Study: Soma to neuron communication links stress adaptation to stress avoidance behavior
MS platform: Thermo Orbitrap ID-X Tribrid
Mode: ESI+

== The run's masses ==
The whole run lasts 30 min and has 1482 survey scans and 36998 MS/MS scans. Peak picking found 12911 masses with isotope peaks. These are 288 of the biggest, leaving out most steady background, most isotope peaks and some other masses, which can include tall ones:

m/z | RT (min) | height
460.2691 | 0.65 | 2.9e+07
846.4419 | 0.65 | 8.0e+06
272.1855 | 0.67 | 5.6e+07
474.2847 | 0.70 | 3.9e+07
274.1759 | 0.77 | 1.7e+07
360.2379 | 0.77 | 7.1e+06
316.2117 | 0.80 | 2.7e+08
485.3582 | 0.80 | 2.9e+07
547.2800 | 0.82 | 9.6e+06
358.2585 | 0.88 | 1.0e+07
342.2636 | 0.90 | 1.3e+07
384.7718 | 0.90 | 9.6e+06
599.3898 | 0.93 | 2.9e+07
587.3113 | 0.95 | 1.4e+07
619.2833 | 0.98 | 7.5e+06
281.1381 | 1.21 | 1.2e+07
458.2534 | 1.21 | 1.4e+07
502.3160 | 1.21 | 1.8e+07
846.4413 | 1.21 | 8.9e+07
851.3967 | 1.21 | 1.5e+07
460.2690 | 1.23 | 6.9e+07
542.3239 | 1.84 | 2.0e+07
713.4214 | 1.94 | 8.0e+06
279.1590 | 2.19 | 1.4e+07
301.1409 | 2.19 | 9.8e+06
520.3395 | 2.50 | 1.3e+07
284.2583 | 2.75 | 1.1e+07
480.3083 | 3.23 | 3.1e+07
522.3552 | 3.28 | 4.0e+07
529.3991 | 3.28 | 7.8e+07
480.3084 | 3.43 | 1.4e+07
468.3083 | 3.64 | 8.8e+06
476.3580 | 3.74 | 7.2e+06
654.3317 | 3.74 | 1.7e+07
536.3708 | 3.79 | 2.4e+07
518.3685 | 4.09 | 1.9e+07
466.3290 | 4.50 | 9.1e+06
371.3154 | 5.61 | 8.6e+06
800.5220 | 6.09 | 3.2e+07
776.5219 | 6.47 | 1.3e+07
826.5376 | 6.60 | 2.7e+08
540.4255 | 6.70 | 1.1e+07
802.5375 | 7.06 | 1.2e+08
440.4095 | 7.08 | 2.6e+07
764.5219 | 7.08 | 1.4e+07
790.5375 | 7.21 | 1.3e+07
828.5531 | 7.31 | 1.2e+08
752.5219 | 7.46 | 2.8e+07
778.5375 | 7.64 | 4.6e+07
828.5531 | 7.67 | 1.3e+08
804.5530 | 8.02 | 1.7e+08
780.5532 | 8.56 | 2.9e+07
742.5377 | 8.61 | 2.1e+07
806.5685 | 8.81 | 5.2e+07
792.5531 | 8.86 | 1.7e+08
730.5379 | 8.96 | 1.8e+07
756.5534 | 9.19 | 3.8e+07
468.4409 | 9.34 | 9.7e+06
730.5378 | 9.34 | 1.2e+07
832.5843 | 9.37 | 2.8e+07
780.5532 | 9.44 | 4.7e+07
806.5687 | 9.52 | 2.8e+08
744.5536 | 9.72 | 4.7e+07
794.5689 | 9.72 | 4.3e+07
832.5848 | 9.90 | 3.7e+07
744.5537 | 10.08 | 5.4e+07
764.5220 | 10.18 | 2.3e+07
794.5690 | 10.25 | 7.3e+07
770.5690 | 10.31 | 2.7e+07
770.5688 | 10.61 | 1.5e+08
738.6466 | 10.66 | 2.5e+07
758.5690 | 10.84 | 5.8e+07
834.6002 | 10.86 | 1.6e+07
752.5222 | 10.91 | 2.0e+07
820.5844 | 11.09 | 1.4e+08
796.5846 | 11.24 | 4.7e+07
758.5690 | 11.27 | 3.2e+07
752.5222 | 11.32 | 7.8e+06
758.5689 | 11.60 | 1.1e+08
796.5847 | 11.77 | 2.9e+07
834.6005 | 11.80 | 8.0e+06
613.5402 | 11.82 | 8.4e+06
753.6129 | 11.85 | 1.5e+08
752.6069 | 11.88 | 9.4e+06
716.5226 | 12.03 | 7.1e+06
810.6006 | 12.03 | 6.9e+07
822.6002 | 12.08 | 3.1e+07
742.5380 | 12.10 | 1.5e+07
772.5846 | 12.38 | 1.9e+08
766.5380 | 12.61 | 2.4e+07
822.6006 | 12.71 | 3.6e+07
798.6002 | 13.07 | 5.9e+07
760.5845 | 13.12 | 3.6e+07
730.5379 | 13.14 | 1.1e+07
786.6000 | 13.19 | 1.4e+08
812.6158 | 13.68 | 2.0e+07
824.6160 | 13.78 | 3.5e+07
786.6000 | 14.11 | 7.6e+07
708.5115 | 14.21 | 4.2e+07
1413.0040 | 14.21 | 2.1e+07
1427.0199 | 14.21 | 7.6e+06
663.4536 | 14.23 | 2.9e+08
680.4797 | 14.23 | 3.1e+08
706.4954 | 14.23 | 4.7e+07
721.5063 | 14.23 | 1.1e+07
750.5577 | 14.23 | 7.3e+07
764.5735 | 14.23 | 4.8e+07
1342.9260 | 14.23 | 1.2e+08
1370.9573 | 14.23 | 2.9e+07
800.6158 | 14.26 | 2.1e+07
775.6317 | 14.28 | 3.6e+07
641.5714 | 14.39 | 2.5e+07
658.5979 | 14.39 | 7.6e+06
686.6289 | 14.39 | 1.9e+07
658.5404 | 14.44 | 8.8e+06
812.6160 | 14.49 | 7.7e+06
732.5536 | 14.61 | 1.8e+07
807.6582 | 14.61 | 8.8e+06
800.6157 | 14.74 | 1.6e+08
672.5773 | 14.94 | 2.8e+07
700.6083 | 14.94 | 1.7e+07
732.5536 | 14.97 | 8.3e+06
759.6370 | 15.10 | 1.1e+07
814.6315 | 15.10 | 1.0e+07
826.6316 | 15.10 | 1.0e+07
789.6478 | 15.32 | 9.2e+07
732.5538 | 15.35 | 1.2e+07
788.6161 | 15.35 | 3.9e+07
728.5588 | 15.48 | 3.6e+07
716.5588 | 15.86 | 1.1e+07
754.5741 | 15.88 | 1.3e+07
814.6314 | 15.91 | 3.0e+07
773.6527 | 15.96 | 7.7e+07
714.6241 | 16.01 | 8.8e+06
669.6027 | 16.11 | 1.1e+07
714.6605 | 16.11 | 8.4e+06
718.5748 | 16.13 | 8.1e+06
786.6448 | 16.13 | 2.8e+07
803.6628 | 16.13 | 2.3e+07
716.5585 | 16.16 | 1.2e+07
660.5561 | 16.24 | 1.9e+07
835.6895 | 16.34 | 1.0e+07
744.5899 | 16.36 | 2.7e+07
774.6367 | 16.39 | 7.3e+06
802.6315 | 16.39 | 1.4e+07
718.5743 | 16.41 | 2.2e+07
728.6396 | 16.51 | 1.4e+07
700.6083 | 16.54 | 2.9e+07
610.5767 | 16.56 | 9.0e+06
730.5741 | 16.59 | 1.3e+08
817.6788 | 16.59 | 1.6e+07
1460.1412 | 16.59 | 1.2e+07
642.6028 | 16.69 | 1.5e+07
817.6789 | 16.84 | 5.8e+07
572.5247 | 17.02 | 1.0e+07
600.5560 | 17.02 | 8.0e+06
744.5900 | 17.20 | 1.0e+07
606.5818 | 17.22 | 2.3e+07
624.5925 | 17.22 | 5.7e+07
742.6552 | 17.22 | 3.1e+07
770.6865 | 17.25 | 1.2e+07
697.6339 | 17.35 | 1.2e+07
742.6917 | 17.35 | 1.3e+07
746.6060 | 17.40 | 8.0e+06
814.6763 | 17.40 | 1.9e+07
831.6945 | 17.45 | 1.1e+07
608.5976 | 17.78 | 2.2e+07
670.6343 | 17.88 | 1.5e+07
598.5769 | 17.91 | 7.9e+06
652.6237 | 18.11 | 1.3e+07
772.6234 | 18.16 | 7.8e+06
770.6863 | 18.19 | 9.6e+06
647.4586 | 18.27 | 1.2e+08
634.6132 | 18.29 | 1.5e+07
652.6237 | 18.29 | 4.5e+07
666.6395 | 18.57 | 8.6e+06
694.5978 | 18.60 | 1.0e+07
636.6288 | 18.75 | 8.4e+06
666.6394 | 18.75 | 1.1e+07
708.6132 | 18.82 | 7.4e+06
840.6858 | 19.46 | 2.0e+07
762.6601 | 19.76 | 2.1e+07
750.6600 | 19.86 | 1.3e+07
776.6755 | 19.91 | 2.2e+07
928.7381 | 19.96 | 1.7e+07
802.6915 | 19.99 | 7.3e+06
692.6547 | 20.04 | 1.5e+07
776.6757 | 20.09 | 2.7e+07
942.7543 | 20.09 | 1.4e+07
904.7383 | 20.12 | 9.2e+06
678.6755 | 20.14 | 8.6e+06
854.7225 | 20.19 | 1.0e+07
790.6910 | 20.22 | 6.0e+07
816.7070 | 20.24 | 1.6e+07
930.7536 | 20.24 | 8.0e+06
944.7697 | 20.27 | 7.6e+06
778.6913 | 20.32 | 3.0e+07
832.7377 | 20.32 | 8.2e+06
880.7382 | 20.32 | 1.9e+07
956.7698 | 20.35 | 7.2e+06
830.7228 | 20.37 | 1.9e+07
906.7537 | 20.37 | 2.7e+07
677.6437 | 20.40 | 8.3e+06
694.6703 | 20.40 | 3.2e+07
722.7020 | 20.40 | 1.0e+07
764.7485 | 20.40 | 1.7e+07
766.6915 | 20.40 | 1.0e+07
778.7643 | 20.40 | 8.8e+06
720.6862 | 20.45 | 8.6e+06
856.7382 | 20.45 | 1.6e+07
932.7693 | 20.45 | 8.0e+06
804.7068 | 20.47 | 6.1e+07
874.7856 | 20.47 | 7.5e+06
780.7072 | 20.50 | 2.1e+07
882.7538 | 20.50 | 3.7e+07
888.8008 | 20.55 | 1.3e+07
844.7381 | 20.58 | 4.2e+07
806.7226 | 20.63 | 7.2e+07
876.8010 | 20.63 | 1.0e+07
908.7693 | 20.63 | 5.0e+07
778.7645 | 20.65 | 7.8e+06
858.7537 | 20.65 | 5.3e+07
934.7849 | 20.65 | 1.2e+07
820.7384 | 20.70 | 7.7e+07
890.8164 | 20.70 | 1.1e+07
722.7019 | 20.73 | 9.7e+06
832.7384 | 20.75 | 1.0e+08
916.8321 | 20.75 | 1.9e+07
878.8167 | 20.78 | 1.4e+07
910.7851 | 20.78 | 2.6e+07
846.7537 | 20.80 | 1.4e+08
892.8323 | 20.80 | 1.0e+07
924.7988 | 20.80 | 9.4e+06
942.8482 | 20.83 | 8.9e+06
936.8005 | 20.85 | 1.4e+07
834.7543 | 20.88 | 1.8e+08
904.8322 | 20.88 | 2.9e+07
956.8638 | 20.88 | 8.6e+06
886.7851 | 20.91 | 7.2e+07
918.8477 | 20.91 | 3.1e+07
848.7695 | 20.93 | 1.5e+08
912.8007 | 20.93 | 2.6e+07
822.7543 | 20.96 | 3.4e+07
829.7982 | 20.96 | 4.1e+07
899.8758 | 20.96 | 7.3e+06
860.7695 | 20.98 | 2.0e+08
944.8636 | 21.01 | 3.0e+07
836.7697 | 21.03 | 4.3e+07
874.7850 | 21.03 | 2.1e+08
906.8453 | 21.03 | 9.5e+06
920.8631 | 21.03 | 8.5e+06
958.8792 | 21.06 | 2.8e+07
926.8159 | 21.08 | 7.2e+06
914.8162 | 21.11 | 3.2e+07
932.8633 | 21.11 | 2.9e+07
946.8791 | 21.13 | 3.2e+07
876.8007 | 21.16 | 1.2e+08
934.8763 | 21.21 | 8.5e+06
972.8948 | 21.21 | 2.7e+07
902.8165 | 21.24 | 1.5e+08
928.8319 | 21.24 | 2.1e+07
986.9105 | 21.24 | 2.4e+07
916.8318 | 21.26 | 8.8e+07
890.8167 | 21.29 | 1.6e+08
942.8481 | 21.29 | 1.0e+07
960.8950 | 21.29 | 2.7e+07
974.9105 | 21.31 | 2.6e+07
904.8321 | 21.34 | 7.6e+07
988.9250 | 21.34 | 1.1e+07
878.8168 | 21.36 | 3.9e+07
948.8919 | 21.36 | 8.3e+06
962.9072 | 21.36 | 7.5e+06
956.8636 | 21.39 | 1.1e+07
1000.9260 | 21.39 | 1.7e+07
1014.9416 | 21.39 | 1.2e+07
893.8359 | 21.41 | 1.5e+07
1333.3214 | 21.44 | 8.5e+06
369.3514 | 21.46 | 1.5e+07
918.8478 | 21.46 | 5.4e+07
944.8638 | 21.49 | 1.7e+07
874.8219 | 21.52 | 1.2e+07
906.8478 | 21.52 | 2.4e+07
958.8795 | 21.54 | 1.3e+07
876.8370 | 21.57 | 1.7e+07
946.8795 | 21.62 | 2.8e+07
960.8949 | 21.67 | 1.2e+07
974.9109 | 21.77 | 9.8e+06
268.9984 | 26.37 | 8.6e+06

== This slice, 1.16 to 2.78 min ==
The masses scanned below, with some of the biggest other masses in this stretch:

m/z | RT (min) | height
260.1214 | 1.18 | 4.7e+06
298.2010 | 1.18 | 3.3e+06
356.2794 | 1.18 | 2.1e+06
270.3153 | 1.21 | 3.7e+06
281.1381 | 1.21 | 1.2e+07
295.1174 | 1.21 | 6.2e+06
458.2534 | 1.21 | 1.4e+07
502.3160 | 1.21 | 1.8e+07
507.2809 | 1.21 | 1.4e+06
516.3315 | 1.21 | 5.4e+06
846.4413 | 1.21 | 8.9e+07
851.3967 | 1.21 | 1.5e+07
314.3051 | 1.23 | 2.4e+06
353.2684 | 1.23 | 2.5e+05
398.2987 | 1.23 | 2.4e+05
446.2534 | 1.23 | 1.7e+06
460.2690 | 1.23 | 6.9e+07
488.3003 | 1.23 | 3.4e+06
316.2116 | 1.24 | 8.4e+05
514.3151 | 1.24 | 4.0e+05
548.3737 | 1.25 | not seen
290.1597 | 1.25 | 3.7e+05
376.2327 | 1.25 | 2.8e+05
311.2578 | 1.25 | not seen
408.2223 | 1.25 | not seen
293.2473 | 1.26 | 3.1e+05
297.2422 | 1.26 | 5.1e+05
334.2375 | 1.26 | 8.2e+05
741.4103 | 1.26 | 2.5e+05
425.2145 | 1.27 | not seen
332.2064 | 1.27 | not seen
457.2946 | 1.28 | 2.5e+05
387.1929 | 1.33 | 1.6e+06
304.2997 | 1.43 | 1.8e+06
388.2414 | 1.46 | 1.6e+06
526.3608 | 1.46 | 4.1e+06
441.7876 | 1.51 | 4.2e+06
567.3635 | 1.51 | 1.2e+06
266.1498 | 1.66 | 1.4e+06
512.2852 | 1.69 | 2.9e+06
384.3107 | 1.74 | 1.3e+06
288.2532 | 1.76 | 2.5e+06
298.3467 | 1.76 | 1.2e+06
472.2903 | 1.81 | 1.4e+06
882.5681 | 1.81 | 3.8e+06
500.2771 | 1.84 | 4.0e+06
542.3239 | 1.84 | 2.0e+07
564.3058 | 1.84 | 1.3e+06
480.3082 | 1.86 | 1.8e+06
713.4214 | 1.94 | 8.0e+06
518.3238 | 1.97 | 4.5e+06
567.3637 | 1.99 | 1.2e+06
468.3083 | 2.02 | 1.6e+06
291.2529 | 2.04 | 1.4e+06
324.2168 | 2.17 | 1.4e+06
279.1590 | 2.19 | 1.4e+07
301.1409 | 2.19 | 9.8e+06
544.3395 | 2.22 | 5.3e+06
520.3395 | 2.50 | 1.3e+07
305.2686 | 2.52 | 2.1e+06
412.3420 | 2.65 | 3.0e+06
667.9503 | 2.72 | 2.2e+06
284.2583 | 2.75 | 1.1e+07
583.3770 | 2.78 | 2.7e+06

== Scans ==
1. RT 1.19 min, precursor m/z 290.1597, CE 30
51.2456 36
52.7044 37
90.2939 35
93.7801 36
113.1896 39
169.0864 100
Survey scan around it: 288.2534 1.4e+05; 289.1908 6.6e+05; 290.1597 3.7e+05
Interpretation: Ion formula probably C13H24NO6+. This scan alone may not settle the call.

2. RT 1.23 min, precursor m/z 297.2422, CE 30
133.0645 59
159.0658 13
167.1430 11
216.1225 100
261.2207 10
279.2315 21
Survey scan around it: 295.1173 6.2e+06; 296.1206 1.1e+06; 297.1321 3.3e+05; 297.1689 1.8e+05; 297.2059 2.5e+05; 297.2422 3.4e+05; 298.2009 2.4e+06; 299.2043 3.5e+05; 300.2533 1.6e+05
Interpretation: Ion formula C18H33O3+; adduct and structure open. This scan alone may not settle the call. Some main peaks are unassigned, so the spectrum may be mixed. The spectrum may be mixed.

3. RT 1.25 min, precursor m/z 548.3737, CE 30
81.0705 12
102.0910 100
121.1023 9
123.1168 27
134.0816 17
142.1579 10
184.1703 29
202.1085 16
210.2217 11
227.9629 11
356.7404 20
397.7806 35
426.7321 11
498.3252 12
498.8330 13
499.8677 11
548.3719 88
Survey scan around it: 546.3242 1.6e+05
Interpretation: Fragments with one fitting formula: 123.1168 C9H15+, 102.0910 C5H12NO+. No confident formula. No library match.

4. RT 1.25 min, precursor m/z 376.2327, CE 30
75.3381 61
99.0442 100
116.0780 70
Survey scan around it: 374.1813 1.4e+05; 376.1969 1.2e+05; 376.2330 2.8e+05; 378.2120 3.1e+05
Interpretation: Ion formula probably C18H34NO7+. This scan alone may not settle the call.

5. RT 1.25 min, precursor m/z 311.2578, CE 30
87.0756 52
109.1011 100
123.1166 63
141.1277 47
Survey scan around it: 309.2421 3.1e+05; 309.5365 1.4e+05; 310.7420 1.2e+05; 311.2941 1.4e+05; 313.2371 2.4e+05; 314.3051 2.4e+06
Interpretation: Ion formula C19H35O3+; adduct and structure open.
Peaks:
- m/z 109.1011 C8H13+
- m/z 123.1166 C9H15+
- m/z 141.1277 C9H17O+

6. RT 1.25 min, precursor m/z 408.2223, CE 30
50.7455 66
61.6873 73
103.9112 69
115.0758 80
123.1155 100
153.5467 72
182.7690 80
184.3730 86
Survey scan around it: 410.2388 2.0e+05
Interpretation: Ion formula probably C18H34NO9+. This ion alone may not settle the call. Some main peaks are unassigned, so the spectrum may be mixed.

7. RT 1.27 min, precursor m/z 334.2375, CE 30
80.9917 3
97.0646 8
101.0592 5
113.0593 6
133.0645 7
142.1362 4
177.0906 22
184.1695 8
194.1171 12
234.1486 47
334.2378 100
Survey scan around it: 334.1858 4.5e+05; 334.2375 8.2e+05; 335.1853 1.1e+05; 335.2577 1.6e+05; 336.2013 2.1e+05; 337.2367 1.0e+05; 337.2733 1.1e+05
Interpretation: Likely formula C20H31NO3 ([M+H]+, ion C20H32NO3+).
Peaks:
- m/z 97.0646 C6H9O+
- m/z 101.0592 C5H9O2+
- m/z 113.0593 C6H9O2+
- m/z 133.0645 C9H9O+
- m/z 177.0906 C11H13O2+
- m/z 184.1695 C11H22NO+
- m/z 194.1171 C11H16NO2+
- m/z 234.1486 C14H20NO2+
- m/z 334.2378 C20H32NO3+ (precursor)

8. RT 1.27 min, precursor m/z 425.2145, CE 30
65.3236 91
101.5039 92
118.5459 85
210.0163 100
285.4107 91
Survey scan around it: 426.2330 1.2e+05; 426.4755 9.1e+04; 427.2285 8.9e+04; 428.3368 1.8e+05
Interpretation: Ion formula probably C20H34NaO8+. This ion alone may not settle the call. Some main peaks are unassigned, so the spectrum may be mixed.

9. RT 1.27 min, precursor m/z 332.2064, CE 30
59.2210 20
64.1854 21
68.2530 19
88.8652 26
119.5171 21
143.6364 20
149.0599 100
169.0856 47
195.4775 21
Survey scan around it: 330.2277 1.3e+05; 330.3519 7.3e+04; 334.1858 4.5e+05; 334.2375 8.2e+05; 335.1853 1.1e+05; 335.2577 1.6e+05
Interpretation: Ion formula probably C16H30NO6+. This scan alone may not settle the call. Some main peaks are unassigned, so the spectrum may be mixed.

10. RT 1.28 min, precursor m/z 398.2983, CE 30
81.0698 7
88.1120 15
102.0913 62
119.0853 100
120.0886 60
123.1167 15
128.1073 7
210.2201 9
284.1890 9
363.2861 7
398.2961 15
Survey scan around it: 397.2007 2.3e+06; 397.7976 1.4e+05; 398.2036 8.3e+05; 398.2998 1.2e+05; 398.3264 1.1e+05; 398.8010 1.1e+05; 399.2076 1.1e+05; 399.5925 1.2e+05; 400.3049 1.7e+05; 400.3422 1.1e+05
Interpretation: Fragments with one fitting formula: 123.1167 C9H15+, 119.0853 C9H11+, 102.0913 C5H12NO+, 88.1120 C5H14N+, 81.0698 C6H9+. No confident formula. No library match. The spectrum may be mixed.

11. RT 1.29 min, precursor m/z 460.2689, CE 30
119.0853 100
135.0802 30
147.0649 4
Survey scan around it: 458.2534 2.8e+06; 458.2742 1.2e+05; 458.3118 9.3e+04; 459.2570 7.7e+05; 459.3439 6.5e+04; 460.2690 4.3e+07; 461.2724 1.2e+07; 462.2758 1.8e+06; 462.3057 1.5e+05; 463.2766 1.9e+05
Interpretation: The ion is best explained as C26H38NO6+.
Peaks:
- m/z 119.0853 C9H11+
- m/z 135.0802 C9H11O+
- m/z 147.0649 C6H11O4+

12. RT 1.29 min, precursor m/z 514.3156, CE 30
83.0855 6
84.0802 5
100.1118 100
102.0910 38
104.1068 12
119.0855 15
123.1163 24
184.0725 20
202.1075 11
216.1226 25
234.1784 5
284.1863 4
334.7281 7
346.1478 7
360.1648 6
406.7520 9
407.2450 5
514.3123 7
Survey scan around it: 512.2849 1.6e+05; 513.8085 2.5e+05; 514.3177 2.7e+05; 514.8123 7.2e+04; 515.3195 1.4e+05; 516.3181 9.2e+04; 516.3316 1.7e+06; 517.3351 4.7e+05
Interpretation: Ion formula probably C30H44NO6+. This scan alone may not settle the call. The spectrum may be mixed.
Peaks:
- m/z 83.0855 C6H11+
- m/z 84.0802 C5H10N+
- m/z 100.1118 C6H14N+
- m/z 102.0910 C5H12NO+
- m/z 104.1068 C5H14NO+
- m/z 119.0855 C9H11+
- m/z 123.1163 C9H15+
- m/z 202.1075 C9H16NO4+
- m/z 216.1226 C10H18NO4+
- m/z 514.3123 C30H44NO6+ (precursor)

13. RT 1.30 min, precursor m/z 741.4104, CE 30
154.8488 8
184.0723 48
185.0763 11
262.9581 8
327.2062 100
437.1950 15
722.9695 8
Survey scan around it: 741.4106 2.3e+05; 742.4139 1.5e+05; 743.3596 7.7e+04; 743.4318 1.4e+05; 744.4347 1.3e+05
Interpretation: Tentative formulas, best first: C44H57N2O8+, score 0.14. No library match.

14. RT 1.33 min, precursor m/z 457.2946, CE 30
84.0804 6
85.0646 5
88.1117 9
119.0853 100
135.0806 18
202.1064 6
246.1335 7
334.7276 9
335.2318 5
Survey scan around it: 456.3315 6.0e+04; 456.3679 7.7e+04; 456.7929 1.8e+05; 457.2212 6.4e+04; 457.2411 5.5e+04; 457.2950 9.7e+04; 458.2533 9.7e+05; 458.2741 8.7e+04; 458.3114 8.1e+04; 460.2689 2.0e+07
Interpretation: Fragments with one fitting formula: 135.0806 C9H11O+, 119.0853 C9H11+, 88.1117 C5H14N+, 85.0646 C5H9O+, 84.0804 C5H10N+. No confident formula. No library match. The spectrum may be mixed.

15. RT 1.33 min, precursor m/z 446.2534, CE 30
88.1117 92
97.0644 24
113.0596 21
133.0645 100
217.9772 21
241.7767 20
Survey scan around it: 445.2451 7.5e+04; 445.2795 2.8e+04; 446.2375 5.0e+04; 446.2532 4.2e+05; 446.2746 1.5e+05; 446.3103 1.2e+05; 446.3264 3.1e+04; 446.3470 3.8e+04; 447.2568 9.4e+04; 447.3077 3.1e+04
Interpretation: Ion formula probably C25H36NO6+. This ion alone may not settle the call.
Peaks:
- m/z 88.1117 C5H14N+
- m/z 97.0644 C6H9O+
- m/z 113.0596 C6H9O2+
- m/z 133.0645 C9H9O+

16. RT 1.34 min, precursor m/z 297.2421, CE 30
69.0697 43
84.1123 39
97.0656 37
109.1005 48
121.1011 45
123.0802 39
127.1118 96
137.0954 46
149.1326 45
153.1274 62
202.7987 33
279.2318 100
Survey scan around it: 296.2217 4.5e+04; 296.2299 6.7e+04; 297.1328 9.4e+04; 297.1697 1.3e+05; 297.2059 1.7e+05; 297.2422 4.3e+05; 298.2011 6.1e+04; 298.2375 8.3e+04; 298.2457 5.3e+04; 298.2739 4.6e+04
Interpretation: Ion formula C18H33O3+; adduct and structure open. The spectrum may be mixed.
Peaks:
- m/z 69.0697 C5H9+
- m/z 109.1005 C8H13+
- m/z 121.1011 C9H13+
- m/z 123.0802 C8H11O+
- m/z 127.1118 C8H15O+
- m/z 137.0954 C9H13O+
- m/z 149.1326 C11H17+
- m/z 153.1274 C10H17O+
- m/z 279.2318 C18H31O2+

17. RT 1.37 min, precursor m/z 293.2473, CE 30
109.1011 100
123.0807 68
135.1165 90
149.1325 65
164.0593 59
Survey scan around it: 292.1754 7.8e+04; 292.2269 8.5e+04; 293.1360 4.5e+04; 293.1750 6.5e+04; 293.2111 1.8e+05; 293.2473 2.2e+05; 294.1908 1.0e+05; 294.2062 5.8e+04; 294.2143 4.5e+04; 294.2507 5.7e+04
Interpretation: Ion formula C19H33O2+; adduct and structure open.
Peaks:
- m/z 109.1011 C8H13+
- m/z 123.0807 C8H11O+
- m/z 135.1165 C10H15+
- m/z 149.1325 C11H17+
Chance of each structure for C19H32O2 [M+H]+:
- Androstane-3,17-diol, CC12CCC3C(CCC4CC(O)CCC43C)C1CCC2O: 0.26
- CC(=O)OC1CCC2C3CCC(C)C(C)(C)C3CCC12C: 0.22
- androstane-3-peroxol, CC12CCCC1C1CCC3CC(OO)CCC3(C)C1CC2: 0.10
- other: 0.42

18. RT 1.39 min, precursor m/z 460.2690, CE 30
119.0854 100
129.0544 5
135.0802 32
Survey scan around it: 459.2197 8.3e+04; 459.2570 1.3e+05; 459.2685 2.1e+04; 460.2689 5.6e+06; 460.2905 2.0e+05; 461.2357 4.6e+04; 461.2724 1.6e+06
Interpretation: Level 4: C26H38NO6+.
Peaks:
- m/z 119.0854 C9H11+
- m/z 129.0544 C6H9O3+
- m/z 135.0802 C9H11O+

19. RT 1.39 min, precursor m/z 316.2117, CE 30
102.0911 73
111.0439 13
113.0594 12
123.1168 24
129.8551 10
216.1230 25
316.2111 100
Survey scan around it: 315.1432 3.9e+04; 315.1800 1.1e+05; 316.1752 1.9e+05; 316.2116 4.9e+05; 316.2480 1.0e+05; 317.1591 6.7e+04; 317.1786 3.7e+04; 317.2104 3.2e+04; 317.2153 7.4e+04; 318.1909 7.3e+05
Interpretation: Ion formula C16H30NO5+; adduct and structure open.
Peaks:
- m/z 102.0911 C5H12NO+
- m/z 111.0439 C6H7O2+
- m/z 113.0594 C6H9O2+
- m/z 123.1168 C9H15+
- m/z 216.1230 C10H18NO4+
- m/z 316.2111 C16H30NO5+ (precursor)
Chance of each structure for C16H29NO5 [M+H]+:
- COC(=O)CCC(=O)OCCN1C(C)(C)CC(O)CC1(C)C: 0.43
- other: 0.57

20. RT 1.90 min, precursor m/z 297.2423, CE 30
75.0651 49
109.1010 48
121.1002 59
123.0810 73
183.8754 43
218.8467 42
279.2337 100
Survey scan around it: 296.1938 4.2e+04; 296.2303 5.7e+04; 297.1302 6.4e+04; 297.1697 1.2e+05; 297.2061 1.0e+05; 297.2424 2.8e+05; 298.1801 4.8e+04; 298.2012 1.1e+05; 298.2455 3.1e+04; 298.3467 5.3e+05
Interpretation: Ion formula probably C18H33O3+. The spectrum may be mixed.

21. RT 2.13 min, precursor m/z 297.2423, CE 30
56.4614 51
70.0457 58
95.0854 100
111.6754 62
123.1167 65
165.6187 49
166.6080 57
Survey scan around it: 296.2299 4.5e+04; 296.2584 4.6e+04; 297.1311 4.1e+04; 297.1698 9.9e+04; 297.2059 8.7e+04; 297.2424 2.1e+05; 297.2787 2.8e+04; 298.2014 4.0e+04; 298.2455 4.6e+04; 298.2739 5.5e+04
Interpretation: Ion formula C18H33O3+; adduct and structure open. Some main peaks are unassigned, so the spectrum may be mixed. The spectrum may be mixed.

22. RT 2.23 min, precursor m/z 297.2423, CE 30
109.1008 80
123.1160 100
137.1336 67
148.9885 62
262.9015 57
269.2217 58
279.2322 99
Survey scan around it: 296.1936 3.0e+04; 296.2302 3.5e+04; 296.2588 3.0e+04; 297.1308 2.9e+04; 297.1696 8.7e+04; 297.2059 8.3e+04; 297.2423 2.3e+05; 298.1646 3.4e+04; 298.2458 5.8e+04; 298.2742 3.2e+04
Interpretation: Ion formula C18H33O3+; adduct and structure open.
Peaks:
- m/z 109.1008 C8H13+
- m/z 123.1160 C9H15+
- m/z 279.2322 C18H31O2+

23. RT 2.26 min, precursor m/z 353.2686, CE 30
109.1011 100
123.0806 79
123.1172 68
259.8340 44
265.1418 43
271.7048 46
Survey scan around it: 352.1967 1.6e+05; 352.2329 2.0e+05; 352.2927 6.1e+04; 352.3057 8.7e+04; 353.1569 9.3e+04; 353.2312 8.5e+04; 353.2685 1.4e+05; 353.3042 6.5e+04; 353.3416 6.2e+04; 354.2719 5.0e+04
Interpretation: Ion formula probably C21H37O4+. This scan alone may not settle the call. The spectrum may be mixed.
Peaks:
- m/z 109.1011 C8H13+
- m/z 123.0806 C8H11O+
- m/z 123.1172 C9H15+

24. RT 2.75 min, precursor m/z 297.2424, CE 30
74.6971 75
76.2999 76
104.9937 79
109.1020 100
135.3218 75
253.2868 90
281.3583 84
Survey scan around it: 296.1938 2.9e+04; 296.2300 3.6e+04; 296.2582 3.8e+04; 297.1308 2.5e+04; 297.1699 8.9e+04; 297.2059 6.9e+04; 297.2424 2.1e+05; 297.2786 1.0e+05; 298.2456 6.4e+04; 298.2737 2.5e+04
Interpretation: Ion formula C18H33O3+; adduct and structure open. This scan alone may not settle the call. Some main peaks are unassigned, so the spectrum may be mixed. The spectrum may be mixed.

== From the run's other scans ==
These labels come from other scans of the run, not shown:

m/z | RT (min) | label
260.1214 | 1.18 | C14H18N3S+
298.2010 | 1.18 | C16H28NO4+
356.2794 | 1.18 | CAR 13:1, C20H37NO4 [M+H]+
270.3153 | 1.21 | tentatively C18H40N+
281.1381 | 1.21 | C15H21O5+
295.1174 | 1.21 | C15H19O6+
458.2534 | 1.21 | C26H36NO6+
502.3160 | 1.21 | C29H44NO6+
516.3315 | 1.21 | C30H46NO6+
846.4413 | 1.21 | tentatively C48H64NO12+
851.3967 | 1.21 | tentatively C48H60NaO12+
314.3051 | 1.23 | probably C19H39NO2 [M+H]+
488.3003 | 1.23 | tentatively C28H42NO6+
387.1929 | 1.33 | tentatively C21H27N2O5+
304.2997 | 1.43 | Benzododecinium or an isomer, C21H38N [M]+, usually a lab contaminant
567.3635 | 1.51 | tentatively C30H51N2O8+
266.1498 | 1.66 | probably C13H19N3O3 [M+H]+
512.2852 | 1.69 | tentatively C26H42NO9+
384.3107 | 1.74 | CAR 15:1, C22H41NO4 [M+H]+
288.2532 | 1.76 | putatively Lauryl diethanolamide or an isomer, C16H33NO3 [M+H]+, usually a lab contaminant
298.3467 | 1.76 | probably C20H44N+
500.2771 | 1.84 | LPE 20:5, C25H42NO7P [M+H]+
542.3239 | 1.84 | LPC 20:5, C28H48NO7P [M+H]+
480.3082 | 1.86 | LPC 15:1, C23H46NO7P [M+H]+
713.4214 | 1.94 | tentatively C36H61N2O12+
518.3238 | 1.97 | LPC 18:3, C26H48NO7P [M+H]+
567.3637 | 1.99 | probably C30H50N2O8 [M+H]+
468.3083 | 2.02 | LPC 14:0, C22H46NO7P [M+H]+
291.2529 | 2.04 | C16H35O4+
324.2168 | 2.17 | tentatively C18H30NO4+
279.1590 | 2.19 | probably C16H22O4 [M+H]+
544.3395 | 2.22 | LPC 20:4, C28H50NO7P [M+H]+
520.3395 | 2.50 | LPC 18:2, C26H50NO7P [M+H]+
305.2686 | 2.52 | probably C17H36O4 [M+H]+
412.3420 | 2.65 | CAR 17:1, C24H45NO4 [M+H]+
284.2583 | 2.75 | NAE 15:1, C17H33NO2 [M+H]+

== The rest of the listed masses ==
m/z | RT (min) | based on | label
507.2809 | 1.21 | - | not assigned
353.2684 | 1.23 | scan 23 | tentatively C21H37O4+ (the spectrum may be mixed)
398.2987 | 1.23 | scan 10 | not assigned
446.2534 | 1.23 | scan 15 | tentatively C25H36NO6+
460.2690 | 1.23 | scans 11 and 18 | C26H38NO6+
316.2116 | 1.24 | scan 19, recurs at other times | C16H30NO5+ (perhaps background, or a peak's tail)
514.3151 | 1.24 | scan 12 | tentatively C30H44NO6+ (the spectrum may be mixed)
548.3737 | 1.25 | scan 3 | not assigned
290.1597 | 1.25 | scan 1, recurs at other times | tentatively C13H24NO6+ (perhaps background, or a peak's tail)
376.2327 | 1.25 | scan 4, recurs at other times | tentatively C18H34NO7+ (perhaps background, or a peak's tail)
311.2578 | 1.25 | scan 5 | C19H35O3+ (not in the survey scan, so doubtful)
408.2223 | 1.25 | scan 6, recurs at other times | tentatively C18H34NO9+ (the spectrum may be mixed) (not in the survey scan, so doubtful) (perhaps background, or a peak's tail)
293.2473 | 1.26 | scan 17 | C19H33O2+
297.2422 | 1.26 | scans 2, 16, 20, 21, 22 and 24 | probably C18H33O3+ (the spectrum may be mixed)
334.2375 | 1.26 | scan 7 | probably C20H31NO3 [M+H]+
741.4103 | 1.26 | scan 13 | not assigned
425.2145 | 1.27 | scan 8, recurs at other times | tentatively C20H34NaO8+ (the spectrum may be mixed) (not in the survey scan, so doubtful) (perhaps background, or a peak's tail)
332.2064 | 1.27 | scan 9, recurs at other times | tentatively C16H30NO6+ (the spectrum may be mixed) (not in the survey scan, so doubtful) (perhaps background, or a peak's tail)
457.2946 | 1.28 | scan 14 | not assigned
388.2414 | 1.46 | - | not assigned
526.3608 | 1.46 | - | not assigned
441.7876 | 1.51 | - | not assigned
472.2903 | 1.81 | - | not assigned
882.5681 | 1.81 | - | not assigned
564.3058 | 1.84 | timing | probably [M+Na]+ of the molecule that gives 542.3239 (LPC 20:5)
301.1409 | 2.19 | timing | probably [M+Na]+ of the molecule that gives 279.1590 (C16H22O4)
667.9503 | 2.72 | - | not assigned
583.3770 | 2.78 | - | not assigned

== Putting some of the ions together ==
- At 1.84 min, 2 masses probably come from one molecule, LPC 20:5 (C28H48NO7P): 542.3239 [M+H]+ and 564.3058 [M+Na]+.
- At 2.19 min, 2 masses probably come from one molecule, C16H22O4: 279.1590 [M+H]+ and 301.1409 [M+Na]+.